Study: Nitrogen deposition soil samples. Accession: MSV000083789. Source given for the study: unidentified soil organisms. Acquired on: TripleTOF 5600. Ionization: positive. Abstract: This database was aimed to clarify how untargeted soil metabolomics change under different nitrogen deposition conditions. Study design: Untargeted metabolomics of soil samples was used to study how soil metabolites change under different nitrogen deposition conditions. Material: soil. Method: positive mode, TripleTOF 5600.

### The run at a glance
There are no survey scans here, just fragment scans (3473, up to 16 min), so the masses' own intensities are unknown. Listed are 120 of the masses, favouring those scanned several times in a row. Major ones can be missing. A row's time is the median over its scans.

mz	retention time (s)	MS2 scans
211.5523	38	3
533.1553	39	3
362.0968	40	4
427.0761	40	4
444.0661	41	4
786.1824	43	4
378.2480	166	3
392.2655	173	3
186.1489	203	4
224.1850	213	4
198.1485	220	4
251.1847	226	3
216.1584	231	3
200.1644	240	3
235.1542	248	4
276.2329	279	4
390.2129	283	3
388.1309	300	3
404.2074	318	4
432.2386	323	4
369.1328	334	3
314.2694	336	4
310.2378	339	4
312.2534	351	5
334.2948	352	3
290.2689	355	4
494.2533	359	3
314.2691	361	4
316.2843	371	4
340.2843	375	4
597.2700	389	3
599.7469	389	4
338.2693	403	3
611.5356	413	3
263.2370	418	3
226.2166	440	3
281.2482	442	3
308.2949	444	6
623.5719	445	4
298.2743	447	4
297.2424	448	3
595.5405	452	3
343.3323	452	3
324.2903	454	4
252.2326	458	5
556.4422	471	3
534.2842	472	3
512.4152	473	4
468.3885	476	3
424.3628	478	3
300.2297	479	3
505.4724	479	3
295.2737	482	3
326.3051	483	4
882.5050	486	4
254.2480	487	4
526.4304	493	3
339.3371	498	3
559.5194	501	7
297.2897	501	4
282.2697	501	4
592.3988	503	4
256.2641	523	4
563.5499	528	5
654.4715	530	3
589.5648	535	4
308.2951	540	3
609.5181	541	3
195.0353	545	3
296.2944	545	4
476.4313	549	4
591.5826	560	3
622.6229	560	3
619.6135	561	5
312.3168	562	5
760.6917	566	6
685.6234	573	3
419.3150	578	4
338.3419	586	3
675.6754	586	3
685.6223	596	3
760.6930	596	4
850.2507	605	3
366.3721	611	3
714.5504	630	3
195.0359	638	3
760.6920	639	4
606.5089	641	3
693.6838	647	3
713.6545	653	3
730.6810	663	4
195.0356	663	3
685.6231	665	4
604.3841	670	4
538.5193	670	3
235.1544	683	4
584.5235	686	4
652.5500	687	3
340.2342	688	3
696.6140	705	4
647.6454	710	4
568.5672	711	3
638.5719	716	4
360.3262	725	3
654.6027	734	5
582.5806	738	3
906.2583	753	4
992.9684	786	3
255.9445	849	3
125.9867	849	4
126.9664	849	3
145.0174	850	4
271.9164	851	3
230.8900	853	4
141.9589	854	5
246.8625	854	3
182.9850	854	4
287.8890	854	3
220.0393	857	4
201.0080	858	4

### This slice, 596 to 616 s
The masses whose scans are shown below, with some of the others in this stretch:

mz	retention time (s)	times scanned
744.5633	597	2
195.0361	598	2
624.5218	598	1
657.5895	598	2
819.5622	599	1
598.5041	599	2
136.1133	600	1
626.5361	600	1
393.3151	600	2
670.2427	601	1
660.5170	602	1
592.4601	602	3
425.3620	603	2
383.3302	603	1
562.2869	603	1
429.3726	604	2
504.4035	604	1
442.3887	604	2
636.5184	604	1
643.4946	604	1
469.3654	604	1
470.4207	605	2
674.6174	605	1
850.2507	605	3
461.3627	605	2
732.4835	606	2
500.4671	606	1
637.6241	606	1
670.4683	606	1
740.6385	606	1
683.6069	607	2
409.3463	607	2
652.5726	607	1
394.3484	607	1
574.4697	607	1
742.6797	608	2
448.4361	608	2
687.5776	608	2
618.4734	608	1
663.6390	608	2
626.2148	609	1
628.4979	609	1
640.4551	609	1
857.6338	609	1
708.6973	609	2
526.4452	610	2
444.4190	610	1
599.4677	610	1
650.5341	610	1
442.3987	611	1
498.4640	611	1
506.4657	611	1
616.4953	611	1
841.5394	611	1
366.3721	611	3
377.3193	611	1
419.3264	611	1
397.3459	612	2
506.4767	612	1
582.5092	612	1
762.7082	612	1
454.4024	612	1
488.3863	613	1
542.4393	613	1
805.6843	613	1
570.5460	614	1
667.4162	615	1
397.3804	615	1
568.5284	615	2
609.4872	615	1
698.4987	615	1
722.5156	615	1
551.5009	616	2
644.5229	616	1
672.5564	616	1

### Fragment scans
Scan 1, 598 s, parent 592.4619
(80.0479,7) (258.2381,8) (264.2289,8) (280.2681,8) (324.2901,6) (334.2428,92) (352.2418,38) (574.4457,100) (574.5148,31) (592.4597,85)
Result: Composition C32H66NO6S+; not identified further.

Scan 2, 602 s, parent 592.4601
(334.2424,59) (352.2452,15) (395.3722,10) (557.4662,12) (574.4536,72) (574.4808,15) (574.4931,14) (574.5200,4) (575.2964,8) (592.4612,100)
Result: Tentative composition C35H62NO6+. A better scan would help confirm this.

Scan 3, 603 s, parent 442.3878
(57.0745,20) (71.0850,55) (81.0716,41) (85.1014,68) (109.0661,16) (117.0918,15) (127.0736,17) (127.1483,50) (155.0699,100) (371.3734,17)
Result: Tentatively DINCH, CC(C)CCCCCCOC(=O)C1CCCCC1C(=O)OCCCCCCC(C)C (C26H48O4, [M+NH4]+). Estimated probability 0.64. Likely class: Fatty Acyls.
Fragment ions:
  155.0699 = C8H11O3+
  127.1483 = C9H19+
  117.0918 = C6H13O2+
  85.1014 = C6H13+
  71.0850 = C5H11+
Possible structures for C26H48O4 [M+NH4]+ (probability):
  DINCH, CC(C)CCCCCCOC(=O)C1CCCCC1C(=O)OCCCCCCC(C)C (0.64)
  bis(3,5,5-trimethylhexyl) cyclohexane-1,2-dicarboxylate, CC(CCOC(=O)C1CCCCC1C(=O)OCCC(C)CC(C)(C)C)CC(C)(C)C (0.10)
  dinonyl cyclohexane-1,2-dicarboxylate, CCCCCCCCCOC(=O)C1CCCCC1C(=O)OCCCCCCCCC (0.05)
  bis(2,6-dimethylheptyl) cyclohexane-1,2-dicarboxylate, CC(C)CCCC(C)COC(=O)C1CCCCC1C(=O)OCC(C)CCCC(C)C (0.04)
  bis(4-methyloctyl) (1R,2S)-cyclohexane-1,2-dicarboxylate, CCCCC(C)CCCOC(=O)C1CCCCC1C(=O)OCCCC(C)CCCC (0.04)
  not listed (0.13)

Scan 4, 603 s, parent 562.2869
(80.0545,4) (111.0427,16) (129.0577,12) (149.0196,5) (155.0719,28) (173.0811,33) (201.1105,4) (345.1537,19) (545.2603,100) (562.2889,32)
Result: Tentative composition C26H44NO12+. Estimated probability 0.69.
Fragment ions:
  562.2889 = C26H44NO12+ (precursor)
  545.2603 = C26H41O12+
  345.1537 = C16H25O8+
  173.0811 = C8H13O4+

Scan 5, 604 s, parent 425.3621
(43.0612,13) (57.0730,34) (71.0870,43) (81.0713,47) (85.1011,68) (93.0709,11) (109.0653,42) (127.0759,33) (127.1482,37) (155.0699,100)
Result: Elutes with scan 3, and the two masses fit one molecule, C26H48O4, as [M+NH4]+ there and [M+H]+ here. [M+H]+, C26H48O4, CC(C)CCCCCCOC(=O)C1CCCCC1C(=O)OCCCCCCC(C)C, DINCH [level 2].
Fragment ions:
  155.0699 = C8H11O3+
  127.1482 = C9H19+ from *CCCCCCC(C)C
  127.0759 = C7H11O2+
  109.0653 = C7H9O+
  85.1011 = C6H13+ from *CCCC(C)C

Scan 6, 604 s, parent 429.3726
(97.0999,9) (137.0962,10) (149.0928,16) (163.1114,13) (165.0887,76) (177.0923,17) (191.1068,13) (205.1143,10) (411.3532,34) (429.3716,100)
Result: Composition C29H49O2+; not identified further.

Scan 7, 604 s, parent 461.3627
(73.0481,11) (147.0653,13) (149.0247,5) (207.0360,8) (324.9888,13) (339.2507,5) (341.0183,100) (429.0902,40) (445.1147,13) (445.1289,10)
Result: Likely siloxane background ion. Estimated probability 0.95.

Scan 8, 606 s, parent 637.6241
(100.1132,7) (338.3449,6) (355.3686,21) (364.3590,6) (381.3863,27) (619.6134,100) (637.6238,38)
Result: Composition C40H81N2O3+; not identified further. Estimated probability 1.00. Likely class: Fatty Acyls.
Fragment ions:
  637.6238 = C40H81N2O3+ (precursor)
  619.6134 = C40H79N2O2+
  381.3863 = C24H49N2O+
  364.3590 = C24H46NO+
  355.3686 = C22H47N2O+
  100.1132 = C6H14N+

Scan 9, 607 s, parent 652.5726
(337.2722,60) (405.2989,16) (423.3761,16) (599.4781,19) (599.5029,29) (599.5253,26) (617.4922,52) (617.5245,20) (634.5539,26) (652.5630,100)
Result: Formula: undetermined. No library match.

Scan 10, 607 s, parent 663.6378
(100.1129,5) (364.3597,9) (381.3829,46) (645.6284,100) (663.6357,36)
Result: Ion C42H83N2O3+, likely [M+H]+ of C42H82N2O3; structure open. Estimated probability 0.76. Likely class: Fatty Acyls.
Fragment ions:
  663.6357 = C42H83N2O3+ (precursor)
  645.6284 = C42H81N2O2+
  381.3829 = C24H49N2O+
  364.3597 = C24H46NO+
  100.1129 = C6H14N+
Possible structures (probability):
  CCCCCCC(O)CCCCCCCCCCC(=O)NCCCCCCNC(=O)CCCCCCCCCCC(O)CCCCCC as [M+H-H2O]+ (0.06)
  CCCCCCCCC=CCCCCCCCC(=O)NCCCCCCNC(=O)CCCCCCCCCCC(O)CCCCCC as [M+H]+ (in silico) (0.06)
  not listed (0.88)

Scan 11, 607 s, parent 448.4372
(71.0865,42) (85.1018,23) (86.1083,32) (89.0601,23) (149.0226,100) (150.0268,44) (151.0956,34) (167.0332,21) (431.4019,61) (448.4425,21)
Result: Ion C26H58NO4+, likely [M+NH4]+ of C26H54O4; structure open.

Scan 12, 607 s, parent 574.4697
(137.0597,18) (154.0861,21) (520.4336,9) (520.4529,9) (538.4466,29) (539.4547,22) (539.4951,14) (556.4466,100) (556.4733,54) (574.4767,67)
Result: Losses from the precursor: 2 H2O to 538.4466. Formula: undetermined. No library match.

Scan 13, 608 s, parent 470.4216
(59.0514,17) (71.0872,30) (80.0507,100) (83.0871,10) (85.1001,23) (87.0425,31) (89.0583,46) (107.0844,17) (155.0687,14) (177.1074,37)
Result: Tentative composition C28H56NO4+. A better scan would help confirm this.

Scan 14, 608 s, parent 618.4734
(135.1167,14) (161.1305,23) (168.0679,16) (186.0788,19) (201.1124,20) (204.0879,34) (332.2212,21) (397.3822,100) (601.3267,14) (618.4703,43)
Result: Ion C37H64NO6+, likely [M+H]+ of C37H63NO6; structure open. Estimated probability 0.80. Likely class: Steroids and steroid derivatives.
Fragment ions:
  618.4703 = C37H64NO6+ (precursor)
  397.3822 = C29H49+
  332.2212 = C20H30NO3+
  204.0879 = C8H14NO5+
  201.1124 = C10H17O4+
  135.1167 = C10H15+

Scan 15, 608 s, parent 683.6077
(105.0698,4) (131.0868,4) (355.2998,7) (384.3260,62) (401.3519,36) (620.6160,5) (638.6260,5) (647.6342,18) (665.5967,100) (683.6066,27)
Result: Losses from the precursor: H2O to 665.5967. Tentative formulas, best first: C44H79N2O3+, score 0.66. If right, neutral C44H78N2O3, [M+H]+. Under C44H79N2O3+: assigned ions: 665.5967 C44H77N2O2+, 401.3519 C26H45N2O+, 384.3260 C26H42NO+, 355.2998 C25H39O+. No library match.

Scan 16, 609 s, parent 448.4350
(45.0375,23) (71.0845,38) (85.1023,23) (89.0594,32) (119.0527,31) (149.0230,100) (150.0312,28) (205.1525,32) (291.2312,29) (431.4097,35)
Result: Composition C26H58NO4+; not identified further. A better scan would help confirm this.

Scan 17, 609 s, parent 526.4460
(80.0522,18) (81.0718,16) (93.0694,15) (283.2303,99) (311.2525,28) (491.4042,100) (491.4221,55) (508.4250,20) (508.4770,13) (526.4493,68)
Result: Composition C31H60NO5+; not identified further. A better scan would help confirm this.

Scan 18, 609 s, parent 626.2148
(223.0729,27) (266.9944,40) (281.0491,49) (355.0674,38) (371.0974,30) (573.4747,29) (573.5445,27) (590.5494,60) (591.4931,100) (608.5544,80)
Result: Formula: undetermined. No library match.

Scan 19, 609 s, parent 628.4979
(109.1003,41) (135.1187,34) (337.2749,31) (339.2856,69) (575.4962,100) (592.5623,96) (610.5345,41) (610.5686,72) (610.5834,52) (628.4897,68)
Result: Composition C39H66NO5+; not identified further. A better scan would help confirm this.

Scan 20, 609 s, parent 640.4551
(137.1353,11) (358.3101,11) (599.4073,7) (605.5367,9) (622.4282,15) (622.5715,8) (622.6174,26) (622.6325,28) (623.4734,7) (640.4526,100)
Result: Elutes with scan 14, and together they fit one molecule, C37H63NO6, as [M+H]+ there and [M+Na]+ here. The ion is then C37H63NNaO6+.

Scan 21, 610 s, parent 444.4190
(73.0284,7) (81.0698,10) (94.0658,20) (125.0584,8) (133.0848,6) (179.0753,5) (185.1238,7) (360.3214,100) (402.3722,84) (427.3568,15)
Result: Losses from the precursor: C3H6 to 402.3722. Low-mass fragments fit 94.0658 C6H8N+, 81.0698 C6H9+, 73.0284 C3H5O2+. Formula: undetermined. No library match.

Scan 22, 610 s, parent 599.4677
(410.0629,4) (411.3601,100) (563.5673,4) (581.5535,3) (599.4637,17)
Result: Ion C38H63O5+, likely [M+H]+ of C38H62O5; structure open. Estimated probability 0.81.
Fragment ions:
  599.4637 = C38H63O5+ (precursor)
  411.3601 = C29H47O+
Possible structures for C38H62O5 [M+H]+ (probability):
  CCC(CCC(C)C1CCC2C3C(=O)C=C4CC(OC(=O)CCCCCCCC(=O)O)CCC4(C)C3CCC12C)C(C)C (in silico) (0.14)
  C=C(C)C1CCC2(C(=O)OCCCCCC(=O)OCC)CCC3(C)C(CCC4C5(C)CCC(O)C(C)(C)C5CCC43C)C12 (0.06)
  not listed (0.80)

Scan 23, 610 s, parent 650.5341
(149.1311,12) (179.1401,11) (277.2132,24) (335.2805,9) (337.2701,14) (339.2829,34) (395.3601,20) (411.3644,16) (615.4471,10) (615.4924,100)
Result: Composition C39H72NO6+; not identified further. A better scan would help confirm this.

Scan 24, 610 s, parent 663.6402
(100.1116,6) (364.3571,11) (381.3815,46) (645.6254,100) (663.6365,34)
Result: Ion C42H83N2O3+, likely [M+H]+ of C42H82N2O3; structure open. Estimated probability 0.76. Likely class: Fatty Acyls.
Fragment ions:
  663.6365 = C42H83N2O3+ (precursor)
  645.6254 = C42H81N2O2+
  381.3815 = C24H49N2O+
  364.3571 = C24H46NO+
  100.1116 = C6H14N+
Possible structures (probability):
  CCCCCCC(O)CCCCCCCCCCC(=O)NCCCCCCNC(=O)CCCCCCCCCCC(O)CCCCCC as [M+H-H2O]+ (0.06)
  CCCCCCCCC=CCCCCCCCC(=O)NCCCCCCNC(=O)CCCCCCCCCCC(O)CCCCCC as [M+H]+ (in silico) (0.06)
  not listed (0.88)

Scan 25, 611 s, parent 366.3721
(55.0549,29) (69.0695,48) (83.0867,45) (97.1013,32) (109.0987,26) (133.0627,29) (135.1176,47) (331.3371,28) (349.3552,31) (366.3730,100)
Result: Tentatively the lipid FA 24:1 amide (C24H47NO, [M+H]+). Estimated probability 0.61.
Fragment ions:
  366.3730 = C24H48NO+ (precursor)
  331.3371 = C24H43+
  135.1176 = C10H15+
  97.1013 = C7H13+
  83.0867 = C6H11+
  69.0695 = C5H9+
  55.0549 = C4H7+

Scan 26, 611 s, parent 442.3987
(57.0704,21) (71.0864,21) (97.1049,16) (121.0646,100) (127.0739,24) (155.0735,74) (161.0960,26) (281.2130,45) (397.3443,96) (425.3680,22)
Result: Low-mass fragments fit 71.0864 C5H11+, 57.0704 C4H9+. Tentative formulas, best first: C25H52N3O3+, score 0.10. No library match.

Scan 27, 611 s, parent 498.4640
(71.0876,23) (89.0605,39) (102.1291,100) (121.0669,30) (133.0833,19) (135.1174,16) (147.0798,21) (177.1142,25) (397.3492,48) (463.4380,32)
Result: Low-mass fragments fit 135.1174 C10H15+, 89.0605 C4H9O2+. Formula: undetermined. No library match.

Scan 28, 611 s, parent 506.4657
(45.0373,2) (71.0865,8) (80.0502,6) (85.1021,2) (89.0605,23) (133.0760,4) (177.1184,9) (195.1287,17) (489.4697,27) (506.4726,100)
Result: Low-mass fragments fit 133.0760 C8H9N2+, 89.0605 C4H9O2+, 85.1021 C6H13+, 80.0502 C5H6N+, 71.0865 C5H11+. Formula: undetermined. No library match.

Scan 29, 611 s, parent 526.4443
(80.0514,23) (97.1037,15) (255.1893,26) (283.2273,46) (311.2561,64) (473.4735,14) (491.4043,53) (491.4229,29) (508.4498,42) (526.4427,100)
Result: Tentative composition C31H60NO5+.

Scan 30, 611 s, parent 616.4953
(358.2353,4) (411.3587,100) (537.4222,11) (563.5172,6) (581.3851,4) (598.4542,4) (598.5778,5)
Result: Comes out with scan 22, and together they fit one molecule, C38H62O5, as [M+H]+ there and [M+NH4]+ here. That would make the ion C38H66NO5+.

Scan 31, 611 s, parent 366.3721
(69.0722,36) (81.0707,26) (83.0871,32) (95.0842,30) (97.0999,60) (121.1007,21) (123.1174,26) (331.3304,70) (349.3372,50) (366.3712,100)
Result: Composition C24H48NO+; not identified further. A better scan would help confirm this.

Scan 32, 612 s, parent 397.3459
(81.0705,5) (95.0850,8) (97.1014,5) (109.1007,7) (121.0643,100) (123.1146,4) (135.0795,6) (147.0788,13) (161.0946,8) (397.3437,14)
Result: Ion C28H45O+, likely [M+H]+ of C28H44O; structure open. Estimated probability 0.75.
Fragment ions:
  397.3437 = C28H45O+ (precursor)
  135.0795 = C9H11O+
  121.0643 = C8H9O+
  109.1007 = C8H13+
  97.1014 = C7H13+
  95.0850 = C7H11+
  81.0705 = C6H9+
Possible structures for C28H44O [M+H]+ (probability):
  CC(C)C(C)CCC(C)C1CCC2C3CCC4=CC(=O)C=CC4(C)C3CCC12C (in silico) (0.10)
  CCC(CCC(C)C1CCC2C1CCC1C2CCC2=CC(=O)C=CC21C)C(C)C (0.06)
  not listed (0.84)

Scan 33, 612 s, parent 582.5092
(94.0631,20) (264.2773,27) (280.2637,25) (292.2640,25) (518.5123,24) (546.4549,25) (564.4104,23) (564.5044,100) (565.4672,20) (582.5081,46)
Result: Composition C35H68NO5+; not identified further.

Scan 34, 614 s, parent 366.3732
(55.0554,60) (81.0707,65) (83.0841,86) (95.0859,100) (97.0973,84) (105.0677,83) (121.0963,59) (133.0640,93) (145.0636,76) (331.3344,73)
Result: Low-mass fragments fit 121.0963 C4H13N2O2+, 95.0859 C7H11+, 81.0707 C6H9+. Formula: undetermined. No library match.

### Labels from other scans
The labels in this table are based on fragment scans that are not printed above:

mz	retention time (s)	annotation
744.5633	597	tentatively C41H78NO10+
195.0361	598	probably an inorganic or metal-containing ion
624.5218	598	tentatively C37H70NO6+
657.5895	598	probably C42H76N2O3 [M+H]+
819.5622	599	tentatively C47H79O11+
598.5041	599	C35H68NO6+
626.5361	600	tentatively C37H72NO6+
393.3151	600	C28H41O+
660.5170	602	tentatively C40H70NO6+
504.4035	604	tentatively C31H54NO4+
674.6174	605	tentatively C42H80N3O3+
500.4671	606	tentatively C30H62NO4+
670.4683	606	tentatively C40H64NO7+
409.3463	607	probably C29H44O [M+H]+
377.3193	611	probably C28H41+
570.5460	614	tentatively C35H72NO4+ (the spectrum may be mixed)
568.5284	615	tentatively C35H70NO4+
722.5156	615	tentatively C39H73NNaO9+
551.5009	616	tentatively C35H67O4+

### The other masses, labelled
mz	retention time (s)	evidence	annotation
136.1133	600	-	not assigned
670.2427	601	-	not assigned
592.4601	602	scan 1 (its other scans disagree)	probably C32H66NO6S+
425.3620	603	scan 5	putatively DINCH, C26H48O4 [M+H]+, usually a lab contaminant
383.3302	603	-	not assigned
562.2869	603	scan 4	tentatively C26H44NO12+
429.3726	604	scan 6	probably C29H49O2+
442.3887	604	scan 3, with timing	probably [M+NH4]+ of the molecule that gives 425.3620 (putatively DINCH), usually a lab contaminant
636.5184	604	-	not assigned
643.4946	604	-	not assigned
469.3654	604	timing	probably [M+K]+ of the molecule that gives 448.4361 (C26H54O4)
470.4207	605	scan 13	tentatively C28H56NO4+
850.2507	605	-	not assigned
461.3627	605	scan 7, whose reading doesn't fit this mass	not assigned
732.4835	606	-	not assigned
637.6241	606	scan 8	C40H81N2O3+
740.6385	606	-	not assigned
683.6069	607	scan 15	not assigned
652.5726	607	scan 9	not assigned
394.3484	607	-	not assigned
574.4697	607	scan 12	not assigned
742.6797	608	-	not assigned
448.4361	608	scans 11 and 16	probably C26H54O4 [M+NH4]+
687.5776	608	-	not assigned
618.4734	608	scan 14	probably C37H63NO6 [M+H]+
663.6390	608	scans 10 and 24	probably C42H82N2O3 [M+H]+
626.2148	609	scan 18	not assigned
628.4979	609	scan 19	probably C39H66NO5+
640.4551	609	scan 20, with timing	probably [M+Na]+ of the molecule that gives 618.4734 (C37H63NO6)
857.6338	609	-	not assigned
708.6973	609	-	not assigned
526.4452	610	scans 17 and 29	probably C31H60NO5+
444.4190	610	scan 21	not assigned
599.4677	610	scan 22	probably C38H62O5 [M+H]+
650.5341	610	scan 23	probably C39H72NO6+
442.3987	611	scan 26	not assigned
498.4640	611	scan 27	not assigned
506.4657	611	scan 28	not assigned
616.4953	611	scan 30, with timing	probably [M+NH4]+ of the molecule that gives 599.4677 (C38H62O5)
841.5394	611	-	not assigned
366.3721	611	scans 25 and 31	tentatively FA 24:1 amide, C24H47NO [M+H]+, usually a lab contaminant
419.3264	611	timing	probably [M+Na]+ of the molecule that gives 397.3459 (C28H44O)
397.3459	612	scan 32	probably C28H44O [M+H]+
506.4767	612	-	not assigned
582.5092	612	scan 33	probably C35H68NO5+
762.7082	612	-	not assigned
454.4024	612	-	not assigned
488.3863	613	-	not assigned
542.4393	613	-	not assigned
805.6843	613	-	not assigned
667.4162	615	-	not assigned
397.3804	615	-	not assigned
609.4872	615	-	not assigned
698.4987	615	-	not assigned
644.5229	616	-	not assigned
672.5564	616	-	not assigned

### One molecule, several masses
- At 603 s, 2 masses probably come from one molecule, putatively DINCH (C26H48O4), usually a lab contaminant: 425.3620 [M+H]+ and 442.3887 [M+NH4]+.
- At 608 s, 2 masses probably come from one molecule, C26H54O4: 448.4361 [M+NH4]+ and 469.3654 [M+K]+.
- At 608 s, 2 masses probably come from one molecule, C37H63NO6: 618.4734 [M+H]+ and 640.4551 [M+Na]+.
- At 610 s, 2 masses probably come from one molecule, C38H62O5: 599.4677 [M+H]+ and 616.4953 [M+NH4]+.
- At 612 s, 2 masses probably come from one molecule, C28H44O: 397.3459 [M+H]+ and 419.3264 [M+Na]+.